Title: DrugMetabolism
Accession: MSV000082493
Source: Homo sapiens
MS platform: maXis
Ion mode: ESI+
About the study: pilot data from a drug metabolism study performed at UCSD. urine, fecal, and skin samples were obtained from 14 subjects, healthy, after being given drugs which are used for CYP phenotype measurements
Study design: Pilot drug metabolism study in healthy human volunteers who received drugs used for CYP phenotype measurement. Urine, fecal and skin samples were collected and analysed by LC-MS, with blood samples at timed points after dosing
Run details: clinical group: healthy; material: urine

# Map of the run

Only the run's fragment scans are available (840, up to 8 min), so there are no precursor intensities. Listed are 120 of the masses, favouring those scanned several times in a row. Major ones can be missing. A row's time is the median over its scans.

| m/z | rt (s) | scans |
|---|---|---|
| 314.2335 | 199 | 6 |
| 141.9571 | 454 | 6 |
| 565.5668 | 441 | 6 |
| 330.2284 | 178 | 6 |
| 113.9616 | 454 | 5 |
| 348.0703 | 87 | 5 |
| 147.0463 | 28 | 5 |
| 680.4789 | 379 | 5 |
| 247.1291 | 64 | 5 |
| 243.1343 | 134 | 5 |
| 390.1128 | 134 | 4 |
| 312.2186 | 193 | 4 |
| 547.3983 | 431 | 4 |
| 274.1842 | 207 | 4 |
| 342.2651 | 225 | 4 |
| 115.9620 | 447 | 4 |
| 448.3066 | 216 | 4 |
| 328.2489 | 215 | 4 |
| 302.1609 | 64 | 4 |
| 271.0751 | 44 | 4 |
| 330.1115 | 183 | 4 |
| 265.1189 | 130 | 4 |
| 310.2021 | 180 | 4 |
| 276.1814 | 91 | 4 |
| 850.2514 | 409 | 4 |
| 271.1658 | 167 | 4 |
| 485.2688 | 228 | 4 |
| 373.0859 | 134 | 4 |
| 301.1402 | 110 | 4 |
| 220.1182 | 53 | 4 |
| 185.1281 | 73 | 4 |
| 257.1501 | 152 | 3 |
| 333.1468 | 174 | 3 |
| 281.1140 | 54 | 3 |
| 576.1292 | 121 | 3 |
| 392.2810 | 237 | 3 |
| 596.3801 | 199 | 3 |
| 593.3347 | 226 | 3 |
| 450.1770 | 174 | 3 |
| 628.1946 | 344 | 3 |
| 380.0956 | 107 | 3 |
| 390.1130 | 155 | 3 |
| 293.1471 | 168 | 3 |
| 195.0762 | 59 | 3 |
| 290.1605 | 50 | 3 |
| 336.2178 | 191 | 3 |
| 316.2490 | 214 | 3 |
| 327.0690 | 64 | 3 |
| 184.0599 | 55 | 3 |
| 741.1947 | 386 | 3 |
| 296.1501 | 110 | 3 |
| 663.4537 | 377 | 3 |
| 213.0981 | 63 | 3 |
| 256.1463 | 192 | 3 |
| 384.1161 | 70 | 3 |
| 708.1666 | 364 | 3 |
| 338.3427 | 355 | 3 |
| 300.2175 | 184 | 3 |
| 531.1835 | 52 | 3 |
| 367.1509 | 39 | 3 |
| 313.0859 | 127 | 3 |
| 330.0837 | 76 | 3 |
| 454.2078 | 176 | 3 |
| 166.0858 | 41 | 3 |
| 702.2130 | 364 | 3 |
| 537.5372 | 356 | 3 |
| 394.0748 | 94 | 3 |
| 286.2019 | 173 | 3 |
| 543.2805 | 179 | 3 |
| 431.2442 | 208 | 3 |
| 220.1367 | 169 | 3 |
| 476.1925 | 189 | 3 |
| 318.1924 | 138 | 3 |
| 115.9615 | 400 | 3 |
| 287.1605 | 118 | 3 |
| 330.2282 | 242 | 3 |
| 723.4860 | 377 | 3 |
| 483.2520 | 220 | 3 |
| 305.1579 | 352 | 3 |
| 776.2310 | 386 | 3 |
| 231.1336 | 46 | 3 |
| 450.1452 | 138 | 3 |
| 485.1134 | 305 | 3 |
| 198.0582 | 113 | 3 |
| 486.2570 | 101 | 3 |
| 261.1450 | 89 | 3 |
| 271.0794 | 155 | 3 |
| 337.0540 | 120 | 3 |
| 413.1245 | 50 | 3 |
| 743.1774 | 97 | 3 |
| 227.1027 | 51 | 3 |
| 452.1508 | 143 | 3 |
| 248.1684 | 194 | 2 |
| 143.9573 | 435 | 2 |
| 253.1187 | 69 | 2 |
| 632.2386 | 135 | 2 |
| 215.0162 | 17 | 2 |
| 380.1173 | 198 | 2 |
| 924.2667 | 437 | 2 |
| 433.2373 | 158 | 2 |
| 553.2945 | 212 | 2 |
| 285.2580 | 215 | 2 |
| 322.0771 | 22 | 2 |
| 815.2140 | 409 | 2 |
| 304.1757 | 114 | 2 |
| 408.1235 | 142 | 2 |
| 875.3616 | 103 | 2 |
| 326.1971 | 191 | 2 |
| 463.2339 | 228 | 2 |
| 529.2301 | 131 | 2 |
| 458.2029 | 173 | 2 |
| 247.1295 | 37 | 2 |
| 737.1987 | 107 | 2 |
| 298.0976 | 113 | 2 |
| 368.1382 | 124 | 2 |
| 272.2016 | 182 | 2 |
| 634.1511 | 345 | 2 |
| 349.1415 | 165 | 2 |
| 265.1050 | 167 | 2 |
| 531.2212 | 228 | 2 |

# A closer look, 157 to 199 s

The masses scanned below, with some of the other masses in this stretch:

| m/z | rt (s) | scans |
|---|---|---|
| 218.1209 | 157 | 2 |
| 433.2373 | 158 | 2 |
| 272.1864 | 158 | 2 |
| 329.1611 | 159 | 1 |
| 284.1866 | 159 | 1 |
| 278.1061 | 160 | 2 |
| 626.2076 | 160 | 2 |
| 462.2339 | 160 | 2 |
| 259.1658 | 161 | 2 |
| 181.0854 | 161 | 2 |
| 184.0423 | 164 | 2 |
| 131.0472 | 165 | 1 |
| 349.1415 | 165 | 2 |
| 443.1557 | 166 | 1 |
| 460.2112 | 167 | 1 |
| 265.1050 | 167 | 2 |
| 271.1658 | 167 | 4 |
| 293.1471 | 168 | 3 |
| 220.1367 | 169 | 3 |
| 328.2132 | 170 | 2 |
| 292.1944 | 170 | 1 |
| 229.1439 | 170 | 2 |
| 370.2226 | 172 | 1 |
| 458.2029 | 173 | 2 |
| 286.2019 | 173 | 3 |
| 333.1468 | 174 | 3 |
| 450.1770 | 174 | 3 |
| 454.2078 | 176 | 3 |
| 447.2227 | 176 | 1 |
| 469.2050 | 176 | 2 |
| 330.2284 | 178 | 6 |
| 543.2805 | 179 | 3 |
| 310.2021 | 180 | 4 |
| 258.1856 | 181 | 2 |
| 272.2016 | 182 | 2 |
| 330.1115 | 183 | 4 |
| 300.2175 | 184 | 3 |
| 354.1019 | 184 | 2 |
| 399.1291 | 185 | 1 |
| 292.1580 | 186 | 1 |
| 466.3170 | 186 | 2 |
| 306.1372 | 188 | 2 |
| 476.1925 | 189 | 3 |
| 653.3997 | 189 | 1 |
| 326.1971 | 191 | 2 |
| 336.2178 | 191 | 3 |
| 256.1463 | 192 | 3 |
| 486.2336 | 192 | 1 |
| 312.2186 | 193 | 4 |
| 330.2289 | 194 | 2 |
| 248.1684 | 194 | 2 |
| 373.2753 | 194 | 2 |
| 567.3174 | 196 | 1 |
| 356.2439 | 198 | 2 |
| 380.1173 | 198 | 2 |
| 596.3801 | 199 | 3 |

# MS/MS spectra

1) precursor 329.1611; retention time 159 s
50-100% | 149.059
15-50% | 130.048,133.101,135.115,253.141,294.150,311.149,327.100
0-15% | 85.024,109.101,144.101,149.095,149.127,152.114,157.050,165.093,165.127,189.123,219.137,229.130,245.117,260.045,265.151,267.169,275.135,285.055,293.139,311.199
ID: Ion formula probably C16H25O7+. A better scan would help confirm this.

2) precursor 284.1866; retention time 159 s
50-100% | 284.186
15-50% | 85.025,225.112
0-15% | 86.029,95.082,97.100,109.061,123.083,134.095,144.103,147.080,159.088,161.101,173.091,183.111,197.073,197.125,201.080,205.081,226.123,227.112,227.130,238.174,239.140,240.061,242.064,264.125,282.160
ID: Neutral losses: C3H9N to 225.112. Low-mass fragments fit 134.095 C9H12N+, 97.100 C7H13+.

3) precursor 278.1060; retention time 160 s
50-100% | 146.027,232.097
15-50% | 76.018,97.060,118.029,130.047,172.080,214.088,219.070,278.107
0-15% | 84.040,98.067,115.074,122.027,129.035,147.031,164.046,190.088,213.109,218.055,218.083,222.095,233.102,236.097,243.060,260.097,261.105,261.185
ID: Neutral losses: CH2O2 to 232.097, CH2O2 + H2O to 214.088. Tentative formulas, best first: C11H20NO5S+ 0.60. If right, neutral C11H19NO5S, [M+H]+. Under C11H20NO5S+: peaks explained: 232.097 C10H18NO3S+, 218.083 C9H16NO3S+, 214.088 C10H16NO2S+, 190.088 C8H16NO2S+, 146.027 C5H8NO2S+, 118.029 C7H4NO+, 115.074 C6H11O2+.

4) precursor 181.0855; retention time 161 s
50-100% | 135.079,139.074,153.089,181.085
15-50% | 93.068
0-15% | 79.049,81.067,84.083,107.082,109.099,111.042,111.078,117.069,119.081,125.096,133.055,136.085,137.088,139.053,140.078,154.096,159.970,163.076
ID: Ion formula probably C10H13O3+. Another ion of the same compound would help confirm this.
Annotated peaks:
  m/z 181.085 C10H13O3+ (precursor)
  m/z 153.089 C9H13O2+ (loss of CO)
  m/z 139.074 C8H11O2+ (loss of C2H2O)
  m/z 135.079 C9H11O+ (loss of CH2O2)
  m/z 125.096 C8H13O+ (loss of C2O2)

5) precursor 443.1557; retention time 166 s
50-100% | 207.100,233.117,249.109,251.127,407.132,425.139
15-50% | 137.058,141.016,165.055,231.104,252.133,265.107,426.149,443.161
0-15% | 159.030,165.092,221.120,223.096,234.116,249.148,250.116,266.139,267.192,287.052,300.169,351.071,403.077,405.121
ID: Ion formula probably C20H27O11+.
Annotated peaks:
  m/z 426.149 C20H26O10+•
  m/z 407.132 C20H23O9+ (loss of 2 H2O)
  m/z 252.133 C14H20O4+•
  m/z 251.127 C14H19O4+
  m/z 249.109 C14H17O4+
  m/z 223.096 C12H15O4+
  m/z 207.100 C12H15O3+
  m/z 137.058 C8H9O2+

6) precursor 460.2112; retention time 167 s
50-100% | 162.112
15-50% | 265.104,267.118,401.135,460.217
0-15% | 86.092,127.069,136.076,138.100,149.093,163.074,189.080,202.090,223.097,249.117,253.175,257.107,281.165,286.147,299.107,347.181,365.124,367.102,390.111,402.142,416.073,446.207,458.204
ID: Neutral losses: C3H9N to 401.135. Low-mass fragments fit 162.112 C7H16NO3+.

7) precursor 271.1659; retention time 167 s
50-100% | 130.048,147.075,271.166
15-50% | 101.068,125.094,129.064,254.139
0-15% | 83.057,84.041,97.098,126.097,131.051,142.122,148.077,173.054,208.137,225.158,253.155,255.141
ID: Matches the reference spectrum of FA 8:1 amide of glutamine: C13H22N2O4, ion [M+H]+.
Annotated peaks:
  m/z 271.166 C13H23N2O4+ (precursor)
  m/z 225.158 C12H21N2O2+ (loss of CH2O2)
  m/z 147.075 C5H11N2O3+
  m/z 142.122 C8H16NO+
  m/z 130.048 C5H8NO3+
  m/z 129.064 C5H9N2O2+
  m/z 125.094 C8H13O+

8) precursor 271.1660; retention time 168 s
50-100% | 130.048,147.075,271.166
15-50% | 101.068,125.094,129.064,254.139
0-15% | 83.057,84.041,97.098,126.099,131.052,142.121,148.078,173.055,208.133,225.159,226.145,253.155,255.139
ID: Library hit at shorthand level: FA 8:1 amide of glutamine | C13H22N2O4 | [M+H]+. The chain is known only by its carbons and double bonds.
Annotated peaks:
  m/z 271.166 C13H23N2O4+ (precursor)
  m/z 225.159 C12H21N2O2+ (loss of CH2O2)
  m/z 208.133 C12H18NO2+ (loss of CH5NO2)
  m/z 147.075 C5H11N2O3+
  m/z 142.121 C8H16NO+
  m/z 130.048 C5H8NO3+
  m/z 129.064 C5H9N2O2+
  m/z 125.094 C8H13O+

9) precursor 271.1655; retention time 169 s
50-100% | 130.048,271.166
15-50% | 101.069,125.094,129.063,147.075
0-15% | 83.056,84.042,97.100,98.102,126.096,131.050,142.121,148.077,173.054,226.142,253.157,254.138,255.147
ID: C13H22N2O4, seen as [M+H]+: FA 8:1 amide of glutamine.
Annotated peaks:
  m/z 271.166 C13H23N2O4+ (precursor)
  m/z 226.142 C12H20NO3+ (loss of CH3NO)
  m/z 147.075 C5H11N2O3+
  m/z 130.048 C5H8NO3+
  m/z 125.094 C8H13O+
  m/z 97.100 C7H13+

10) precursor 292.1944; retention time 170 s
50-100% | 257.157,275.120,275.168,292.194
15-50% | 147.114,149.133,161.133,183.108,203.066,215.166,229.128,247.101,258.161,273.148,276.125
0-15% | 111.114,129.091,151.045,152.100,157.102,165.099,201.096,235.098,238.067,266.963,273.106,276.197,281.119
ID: Low-mass fragments fit 129.091 C7H13O2+.

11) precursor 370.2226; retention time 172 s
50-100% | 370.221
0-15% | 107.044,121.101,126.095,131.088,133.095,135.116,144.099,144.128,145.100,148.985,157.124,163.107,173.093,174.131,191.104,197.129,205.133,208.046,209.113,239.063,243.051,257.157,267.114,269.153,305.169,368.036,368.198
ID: Ion formula probably C19H32NO6+.

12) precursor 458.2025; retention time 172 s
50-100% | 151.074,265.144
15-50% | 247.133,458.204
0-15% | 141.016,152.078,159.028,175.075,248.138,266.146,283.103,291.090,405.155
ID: Ion formula C21H32NO10+; adduct and structure open.
Annotated peaks:
  m/z 265.144 C18H19NO+•
  m/z 247.133 C18H17N+•
  m/z 151.074 C9H11O2+
  m/z 141.016 C6H5O4+

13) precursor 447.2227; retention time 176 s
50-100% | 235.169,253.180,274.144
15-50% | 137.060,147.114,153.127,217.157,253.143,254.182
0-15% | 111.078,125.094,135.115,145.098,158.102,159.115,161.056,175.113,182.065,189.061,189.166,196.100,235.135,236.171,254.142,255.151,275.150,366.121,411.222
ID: Ion formula probably C21H35O10+. Another ion of the same compound would help confirm this.

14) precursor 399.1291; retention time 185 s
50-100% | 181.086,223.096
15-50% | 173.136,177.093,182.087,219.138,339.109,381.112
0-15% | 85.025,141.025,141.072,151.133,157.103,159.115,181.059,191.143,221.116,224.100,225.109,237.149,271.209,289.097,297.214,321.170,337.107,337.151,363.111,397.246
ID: Neutral losses: C6H8O6 to 223.096. Low-mass fragments fit 159.115 C12H15+.

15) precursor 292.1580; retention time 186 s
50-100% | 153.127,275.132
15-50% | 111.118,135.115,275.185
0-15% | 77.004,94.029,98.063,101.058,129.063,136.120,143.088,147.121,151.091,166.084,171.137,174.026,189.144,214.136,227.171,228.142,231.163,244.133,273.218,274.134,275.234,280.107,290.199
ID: Low-mass fragments fit 171.137 C10H19O2+, 153.127 C10H17O+.

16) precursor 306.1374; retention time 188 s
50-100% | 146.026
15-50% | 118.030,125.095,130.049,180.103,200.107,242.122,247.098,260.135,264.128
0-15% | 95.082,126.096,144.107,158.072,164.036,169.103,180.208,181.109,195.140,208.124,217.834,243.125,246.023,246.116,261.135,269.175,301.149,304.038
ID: Ion formula C13H24NO5S+; adduct and structure open.
Annotated peaks:
  m/z 247.098 C11H19O4S+ (loss of C2H5NO)
  m/z 180.103 C7H18NO2S+
  m/z 169.103 C10H17S+
  m/z 164.036 C5H10NO3S+
  m/z 146.026 C5H8NO2S+
  m/z 130.049 C5H8NO3+
  m/z 125.095 C8H13O+

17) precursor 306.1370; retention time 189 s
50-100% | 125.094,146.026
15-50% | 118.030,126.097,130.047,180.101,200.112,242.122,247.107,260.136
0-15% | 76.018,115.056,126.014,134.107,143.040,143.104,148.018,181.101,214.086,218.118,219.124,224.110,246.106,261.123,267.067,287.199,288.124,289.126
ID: C13H24NO5S+; most likely C13H23NO5S as [M+H]+. No structure assigned.

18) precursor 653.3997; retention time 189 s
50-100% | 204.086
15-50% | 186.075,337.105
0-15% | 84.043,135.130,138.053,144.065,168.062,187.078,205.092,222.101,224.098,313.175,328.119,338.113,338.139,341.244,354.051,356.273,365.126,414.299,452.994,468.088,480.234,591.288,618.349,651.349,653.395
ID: C34H57N2O10+; most likely C34H56N2O10 as [M+H]+. No structure assigned. A better scan would help confirm this.
Annotated peaks:
  m/z 653.395 C34H57N2O10+ (precursor)
  m/z 414.299 C26H40NO3+
  m/z 337.105 C20H17O5+
  m/z 204.086 C8H14NO5+
  m/z 186.075 C8H12NO4+
  m/z 144.065 C6H10NO3+
  m/z 138.053 C7H8NO2+
Structure candidates for C34H56N2O10 [M+H]+, most likely first:
  CC(=O)NC1C(OC2CC3CC(O)CCC3(C)C3CCC4(C)C(C(C)CCC(=O)NCC(=O)O)CCC4C23)OC(CO)C(O)C1O: 25%
  CC(=O)NC1C(OC2CCC3(C)C(C2)CC(O)C2C3CCC3(C)C(C(C)CCC(=O)NCC(=O)O)CCC23)OC(CO)C(O)C1O: 19%
  CC(=O)NC1C(OC2CCC3(C)C(CCC4C3CC(O)C3(C)C(C(C)CCC(=O)NCC(=O)O)CCC43)C2)OC(CO)C(O)C1O: 6%
  none of these: 50%

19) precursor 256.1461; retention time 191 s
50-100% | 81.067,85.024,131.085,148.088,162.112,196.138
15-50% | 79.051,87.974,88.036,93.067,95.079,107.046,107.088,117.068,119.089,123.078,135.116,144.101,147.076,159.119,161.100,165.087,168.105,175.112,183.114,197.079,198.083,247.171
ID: Low-mass fragments fit 135.116 C10H15+.

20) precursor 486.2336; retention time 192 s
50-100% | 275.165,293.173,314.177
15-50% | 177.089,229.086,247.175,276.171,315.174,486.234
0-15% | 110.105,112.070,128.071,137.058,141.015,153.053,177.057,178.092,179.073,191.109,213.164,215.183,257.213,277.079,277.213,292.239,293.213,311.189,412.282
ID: Ion formula probably C23H36NO10+.
Annotated peaks:
  m/z 486.234 C23H36NO10+ (precursor)
  m/z 314.177 C12H28NO8+
  m/z 293.173 C17H25O4+
  m/z 277.213 C18H29O2+
  m/z 275.165 C20H21N+•
  m/z 229.086 C17H11N+•
  m/z 177.089 C11H13O2+
  m/z 153.053 C8H9O3+
  m/z 137.058 C8H9O2+

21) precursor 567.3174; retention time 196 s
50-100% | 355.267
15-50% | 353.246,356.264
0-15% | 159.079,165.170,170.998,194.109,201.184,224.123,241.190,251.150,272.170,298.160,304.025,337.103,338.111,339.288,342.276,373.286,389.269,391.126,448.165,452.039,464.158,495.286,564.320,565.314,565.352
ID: Ion formula probably C30H47O10+. Another ion of the same compound would help confirm this.

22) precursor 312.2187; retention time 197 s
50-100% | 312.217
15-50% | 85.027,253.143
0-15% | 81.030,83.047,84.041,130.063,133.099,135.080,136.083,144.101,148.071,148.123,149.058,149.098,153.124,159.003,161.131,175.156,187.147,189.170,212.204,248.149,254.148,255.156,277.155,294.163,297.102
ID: Lipid: CAR 10:2 (C17H29NO4, [M+H]+).
Annotated peaks:
  m/z 312.217 C17H30NO4+ (precursor)
  m/z 255.156 C14H23O4+ (loss of C3H7N)
  m/z 253.143 C14H21O4+ (loss of C3H9N)
  m/z 187.147 C14H19+
  m/z 161.131 C12H17+
  m/z 149.058 C9H9O2+
  m/z 144.101 C7H14NO2+
  m/z 135.080 C9H11O+
  m/z 85.027 C4H5O2+

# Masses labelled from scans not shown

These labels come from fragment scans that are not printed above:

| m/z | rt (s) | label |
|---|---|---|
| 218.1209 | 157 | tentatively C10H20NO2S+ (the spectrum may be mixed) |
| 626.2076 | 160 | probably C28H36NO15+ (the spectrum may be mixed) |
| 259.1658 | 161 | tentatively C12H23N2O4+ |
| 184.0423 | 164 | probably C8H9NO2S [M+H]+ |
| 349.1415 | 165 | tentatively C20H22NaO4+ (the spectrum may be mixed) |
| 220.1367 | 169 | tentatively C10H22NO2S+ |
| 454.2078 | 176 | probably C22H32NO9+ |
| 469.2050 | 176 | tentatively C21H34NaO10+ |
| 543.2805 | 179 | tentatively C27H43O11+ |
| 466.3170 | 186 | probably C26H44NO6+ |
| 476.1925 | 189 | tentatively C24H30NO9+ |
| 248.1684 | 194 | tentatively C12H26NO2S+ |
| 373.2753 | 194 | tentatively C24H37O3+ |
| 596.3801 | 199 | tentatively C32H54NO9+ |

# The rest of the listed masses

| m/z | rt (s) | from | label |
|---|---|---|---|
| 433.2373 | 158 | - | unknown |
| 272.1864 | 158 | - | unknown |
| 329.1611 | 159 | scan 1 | tentatively C16H25O7+ |
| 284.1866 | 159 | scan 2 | unknown |
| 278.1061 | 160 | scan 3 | unknown |
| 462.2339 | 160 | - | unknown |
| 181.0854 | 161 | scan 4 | tentatively C10H13O3+ |
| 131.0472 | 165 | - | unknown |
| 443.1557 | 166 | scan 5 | tentatively C20H27O11+ |
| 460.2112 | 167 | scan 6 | unknown |
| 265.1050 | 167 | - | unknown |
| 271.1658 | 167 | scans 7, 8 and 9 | putatively FA 8:1 amide of glutamine, C13H22N2O4 [M+H]+ |
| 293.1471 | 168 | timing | probably [M+Na]+ of the molecule that gives 271.1658 (putatively FA 8:1 amide of glutamine) |
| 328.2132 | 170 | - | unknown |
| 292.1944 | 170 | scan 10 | unknown |
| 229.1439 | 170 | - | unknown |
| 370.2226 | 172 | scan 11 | tentatively C19H32NO6+ |
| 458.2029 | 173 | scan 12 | C21H32NO10+ |
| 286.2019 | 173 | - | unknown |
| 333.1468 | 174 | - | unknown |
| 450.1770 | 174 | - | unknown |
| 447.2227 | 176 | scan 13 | tentatively C21H35O10+ |
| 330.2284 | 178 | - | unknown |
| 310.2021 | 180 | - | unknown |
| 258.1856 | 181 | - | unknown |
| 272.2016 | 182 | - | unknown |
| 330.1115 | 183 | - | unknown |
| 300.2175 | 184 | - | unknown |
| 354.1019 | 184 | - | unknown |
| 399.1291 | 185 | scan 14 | unknown |
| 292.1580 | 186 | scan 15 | unknown |
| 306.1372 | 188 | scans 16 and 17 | probably C13H23NO5S [M+H]+ |
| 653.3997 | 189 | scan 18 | probably C34H56N2O10 [M+H]+ |
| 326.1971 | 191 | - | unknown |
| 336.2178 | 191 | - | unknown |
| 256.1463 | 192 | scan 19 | unknown |
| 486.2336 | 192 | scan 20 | tentatively C23H36NO10+ |
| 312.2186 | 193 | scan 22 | CAR 10:2, C17H29NO4 [M+H]+ |
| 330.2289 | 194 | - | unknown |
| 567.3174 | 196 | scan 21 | tentatively C30H47O10+ |
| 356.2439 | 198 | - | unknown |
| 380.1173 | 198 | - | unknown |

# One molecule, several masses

- At 167 s, 2 masses probably come from one molecule, putatively FA 8:1 amide of glutamine (C13H22N2O4): 271.1658 [M+H]+ and 293.1471 [M+Na]+.